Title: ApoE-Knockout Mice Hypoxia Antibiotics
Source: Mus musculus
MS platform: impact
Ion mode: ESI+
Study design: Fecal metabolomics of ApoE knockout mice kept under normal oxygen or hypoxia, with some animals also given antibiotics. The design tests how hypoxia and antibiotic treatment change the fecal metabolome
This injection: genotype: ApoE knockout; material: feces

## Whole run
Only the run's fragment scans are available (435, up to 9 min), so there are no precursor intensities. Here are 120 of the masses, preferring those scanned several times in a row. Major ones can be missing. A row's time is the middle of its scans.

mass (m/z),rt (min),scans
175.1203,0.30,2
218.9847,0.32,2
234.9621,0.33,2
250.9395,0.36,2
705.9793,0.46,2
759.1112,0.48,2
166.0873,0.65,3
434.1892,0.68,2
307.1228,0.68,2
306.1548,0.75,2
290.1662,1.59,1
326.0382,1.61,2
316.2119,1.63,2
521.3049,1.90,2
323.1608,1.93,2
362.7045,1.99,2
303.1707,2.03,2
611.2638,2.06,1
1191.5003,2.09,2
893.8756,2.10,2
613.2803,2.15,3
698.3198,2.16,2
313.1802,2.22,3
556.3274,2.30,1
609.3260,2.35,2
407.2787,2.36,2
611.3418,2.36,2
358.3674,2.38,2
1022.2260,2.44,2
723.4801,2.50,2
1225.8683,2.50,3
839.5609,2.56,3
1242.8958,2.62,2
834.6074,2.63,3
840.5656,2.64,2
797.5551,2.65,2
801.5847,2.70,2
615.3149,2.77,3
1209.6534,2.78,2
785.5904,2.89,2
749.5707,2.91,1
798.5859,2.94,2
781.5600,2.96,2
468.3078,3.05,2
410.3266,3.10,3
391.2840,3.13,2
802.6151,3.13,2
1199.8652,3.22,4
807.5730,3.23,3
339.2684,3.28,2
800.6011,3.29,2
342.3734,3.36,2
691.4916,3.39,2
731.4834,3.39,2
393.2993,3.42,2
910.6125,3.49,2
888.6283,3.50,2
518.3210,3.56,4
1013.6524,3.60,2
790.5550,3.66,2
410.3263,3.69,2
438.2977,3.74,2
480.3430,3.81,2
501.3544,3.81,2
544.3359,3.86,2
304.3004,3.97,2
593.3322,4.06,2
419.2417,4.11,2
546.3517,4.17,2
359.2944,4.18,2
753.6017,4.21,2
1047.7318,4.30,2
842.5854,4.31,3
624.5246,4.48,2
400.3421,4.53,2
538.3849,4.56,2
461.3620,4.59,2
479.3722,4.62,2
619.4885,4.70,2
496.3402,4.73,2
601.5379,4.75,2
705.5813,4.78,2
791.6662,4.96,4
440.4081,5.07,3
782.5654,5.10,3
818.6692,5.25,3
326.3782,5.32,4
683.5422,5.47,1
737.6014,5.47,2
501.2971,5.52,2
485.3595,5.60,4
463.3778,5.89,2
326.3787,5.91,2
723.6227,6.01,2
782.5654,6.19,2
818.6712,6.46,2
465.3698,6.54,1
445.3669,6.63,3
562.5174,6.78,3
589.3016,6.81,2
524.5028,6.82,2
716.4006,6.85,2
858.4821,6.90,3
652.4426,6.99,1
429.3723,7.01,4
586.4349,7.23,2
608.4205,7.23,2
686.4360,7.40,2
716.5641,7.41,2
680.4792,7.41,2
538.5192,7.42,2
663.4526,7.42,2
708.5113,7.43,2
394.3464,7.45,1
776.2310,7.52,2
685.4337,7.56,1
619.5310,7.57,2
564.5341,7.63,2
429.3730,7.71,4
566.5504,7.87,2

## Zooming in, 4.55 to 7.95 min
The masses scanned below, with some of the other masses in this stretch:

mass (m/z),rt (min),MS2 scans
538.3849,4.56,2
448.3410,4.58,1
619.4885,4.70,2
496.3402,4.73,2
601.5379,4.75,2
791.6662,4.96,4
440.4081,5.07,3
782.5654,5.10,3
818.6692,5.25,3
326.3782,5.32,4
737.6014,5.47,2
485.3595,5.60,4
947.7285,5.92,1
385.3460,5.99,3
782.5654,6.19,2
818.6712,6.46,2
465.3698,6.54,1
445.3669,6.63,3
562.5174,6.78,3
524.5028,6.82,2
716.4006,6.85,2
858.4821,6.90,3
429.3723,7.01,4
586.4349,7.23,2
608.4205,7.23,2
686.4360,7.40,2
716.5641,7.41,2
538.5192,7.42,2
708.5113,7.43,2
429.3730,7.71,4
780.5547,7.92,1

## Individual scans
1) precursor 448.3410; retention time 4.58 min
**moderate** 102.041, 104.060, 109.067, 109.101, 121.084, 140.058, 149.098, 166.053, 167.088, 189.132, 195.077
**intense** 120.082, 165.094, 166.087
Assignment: Composition C27H46NO4+; not identified further. Class: Carboxylic acids and derivatives.
Peak assignments:
- 166.087: C9H12NO2+
- 120.082: C8H10N+
- 109.101: C8H13+

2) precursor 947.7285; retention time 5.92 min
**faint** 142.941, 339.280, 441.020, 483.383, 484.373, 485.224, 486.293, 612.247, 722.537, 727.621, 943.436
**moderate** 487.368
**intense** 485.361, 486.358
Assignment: C58H100NaO8+; most likely C29H50O4 as [2M+Na]+. No structure assigned. Class: Prenol lipids. This ion alone may not settle the call.
Peak assignments:
- 487.368: C27H51O7+

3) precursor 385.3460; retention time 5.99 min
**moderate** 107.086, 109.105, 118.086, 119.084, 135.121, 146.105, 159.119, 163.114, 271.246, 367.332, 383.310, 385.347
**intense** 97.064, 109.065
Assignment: Composition C27H45O+; not identified further.
Peak assignments:
- 385.347: precursor
- 109.065: C7H9O+
- 107.086: C8H11+
- 97.064: C6H9O+

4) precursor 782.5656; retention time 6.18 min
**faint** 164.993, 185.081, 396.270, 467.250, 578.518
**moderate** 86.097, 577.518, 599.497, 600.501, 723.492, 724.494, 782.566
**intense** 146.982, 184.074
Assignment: Composition C42H82NNaO8P+; not identified further. Class: Glycerophospholipids.
Peak assignments:
- 782.566: precursor
- 724.494: C38H72NNaO8P+
- 723.492: C39H73NaO8P+
- 578.518: C36H68NO4+
- 164.993: C2H7NaO5P+
- 146.982: C2H5NaO4P+
- 86.097: C5H12N+

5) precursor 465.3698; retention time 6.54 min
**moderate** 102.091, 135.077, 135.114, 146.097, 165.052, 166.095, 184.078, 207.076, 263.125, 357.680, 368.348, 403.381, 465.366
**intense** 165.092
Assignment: Composition C30H50NaO2+; not identified further. Class: Prenol lipids. This ion alone may not settle the call.
Peak assignments:
- 165.092: C10H13O2+

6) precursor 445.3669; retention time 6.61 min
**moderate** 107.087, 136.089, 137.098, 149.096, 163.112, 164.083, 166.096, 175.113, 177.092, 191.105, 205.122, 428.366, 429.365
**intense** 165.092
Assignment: Composition C29H49O3+; not identified further. Class: Prenol lipids.
Peak assignments:
- 205.122: C13H17O2+
- 177.092: C11H13O2+
- 175.113: C12H15O+
- 165.092: C10H13O2+
- 163.112: C11H15O+
- 149.096: C10H13O+
- 107.087: C8H11+

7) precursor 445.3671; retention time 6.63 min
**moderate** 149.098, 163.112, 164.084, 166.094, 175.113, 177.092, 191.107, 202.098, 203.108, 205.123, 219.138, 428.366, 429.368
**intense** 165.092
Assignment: Composition C29H49O3+; not identified further. Class: Prenol lipids.
Peak assignments:
- 219.138: C14H19O2+
- 205.123: C13H17O2+
- 203.108: C13H15O2+
- 191.107: C12H15O2+
- 177.092: C11H13O2+
- 175.113: C12H15O+
- 165.092: C10H13O2+
- 163.112: C11H15O+
- 149.098: C10H13O+

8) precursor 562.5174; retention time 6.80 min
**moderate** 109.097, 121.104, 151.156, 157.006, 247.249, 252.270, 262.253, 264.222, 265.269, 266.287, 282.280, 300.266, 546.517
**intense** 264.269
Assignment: Cer 18:1;O2/18:2, C36H67NO3, [M+H]+; ceramide by its class-specific fragments.
Peak assignments:
- 282.280: C18H36NO+
- 264.269: C18H34N+
- 262.253: C18H32N+
- 252.270: C17H34N+

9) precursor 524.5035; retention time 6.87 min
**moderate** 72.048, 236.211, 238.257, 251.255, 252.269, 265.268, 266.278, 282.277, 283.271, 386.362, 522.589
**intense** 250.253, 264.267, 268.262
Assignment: Fragments are those of a ceramide. Mass fits Cer 33:1;O2, C33H65NO3, as [M+H]+.
Peak assignments:
- 386.362: C23H48NO3+
- 264.267: C18H34N+
- 252.269: C17H34N+
- 250.253: C17H32N+

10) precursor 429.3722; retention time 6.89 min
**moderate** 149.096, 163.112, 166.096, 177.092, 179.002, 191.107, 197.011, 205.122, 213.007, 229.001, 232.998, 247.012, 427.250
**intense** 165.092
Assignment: Composition C29H49O2+; not identified further.
Peak assignments:
- 205.122: C13H17O2+
- 191.107: C12H15O2+
- 177.092: C11H13O2+
- 165.092: C10H13O2+
- 163.112: C11H15O+
- 149.096: C10H13O+

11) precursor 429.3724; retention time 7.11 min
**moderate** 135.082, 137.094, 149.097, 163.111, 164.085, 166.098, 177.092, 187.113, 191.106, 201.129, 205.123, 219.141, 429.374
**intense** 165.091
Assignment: Composition C29H49O2+; not identified further.
Peak assignments:
- 429.374: precursor
- 205.123: C13H17O2+
- 201.129: C14H17O+
- 191.106: C12H15O2+
- 187.113: C13H15O+
- 177.092: C11H13O2+
- 165.091: C10H13O2+
- 163.111: C11H15O+
- 149.097: C10H13O+
- 135.082: C9H11O+

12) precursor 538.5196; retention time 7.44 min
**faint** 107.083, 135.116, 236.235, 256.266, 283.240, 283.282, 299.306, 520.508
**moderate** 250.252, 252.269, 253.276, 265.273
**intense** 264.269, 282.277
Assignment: The fragments point to ceramide: Cer 18:1;O2/16:0, C34H67NO3, [M+H]+.
Peak assignments:
- 282.277: C18H36NO+
- 264.269: C18H34N+
- 252.269: C17H34N+
- 250.252: C17H32N+

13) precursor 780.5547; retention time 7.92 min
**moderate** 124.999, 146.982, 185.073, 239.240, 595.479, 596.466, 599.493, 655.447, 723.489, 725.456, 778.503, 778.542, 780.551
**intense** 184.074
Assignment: C44H79NO8P+; most likely C44H78NO8P as [M+H]+. No structure assigned. Class: Glycerophospholipids.
Peak assignments:
- 780.551: precursor
- 184.074: C5H15NO4P+
- 124.999: C2H6O4P+

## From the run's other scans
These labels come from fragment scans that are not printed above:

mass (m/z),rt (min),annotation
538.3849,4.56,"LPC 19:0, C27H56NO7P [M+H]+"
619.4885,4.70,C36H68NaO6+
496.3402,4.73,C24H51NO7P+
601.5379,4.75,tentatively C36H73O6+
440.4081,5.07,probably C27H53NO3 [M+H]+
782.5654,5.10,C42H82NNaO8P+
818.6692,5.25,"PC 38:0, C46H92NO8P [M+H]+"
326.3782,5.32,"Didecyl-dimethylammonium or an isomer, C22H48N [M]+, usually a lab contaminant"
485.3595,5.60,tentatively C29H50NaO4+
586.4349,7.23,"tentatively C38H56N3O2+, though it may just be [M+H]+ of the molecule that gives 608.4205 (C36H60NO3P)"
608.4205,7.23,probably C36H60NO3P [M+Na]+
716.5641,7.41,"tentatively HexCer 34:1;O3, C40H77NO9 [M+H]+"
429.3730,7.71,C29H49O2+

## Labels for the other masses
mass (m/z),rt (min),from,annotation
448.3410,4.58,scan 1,C27H46NO4+
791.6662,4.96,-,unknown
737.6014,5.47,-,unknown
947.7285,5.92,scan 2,probably C29H50O4 [2M+Na]+
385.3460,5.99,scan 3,C27H45O+
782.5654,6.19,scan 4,C42H82NNaO8P+
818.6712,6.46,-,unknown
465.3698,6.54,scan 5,probably C30H50NaO2+
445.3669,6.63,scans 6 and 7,C29H49O3+
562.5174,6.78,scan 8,"Cer 18:1;O2/18:2, C36H67NO3 [M+H]+"
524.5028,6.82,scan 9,"Cer 33:1;O2, C33H65NO3 [M+H]+"
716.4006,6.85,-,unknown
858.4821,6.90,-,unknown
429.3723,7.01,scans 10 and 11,C29H49O2+
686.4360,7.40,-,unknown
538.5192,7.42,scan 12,"Cer 18:1;O2/16:0, C34H67NO3 [M+H]+"
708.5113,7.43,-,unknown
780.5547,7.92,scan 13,probably C44H78NO8P [M+H]+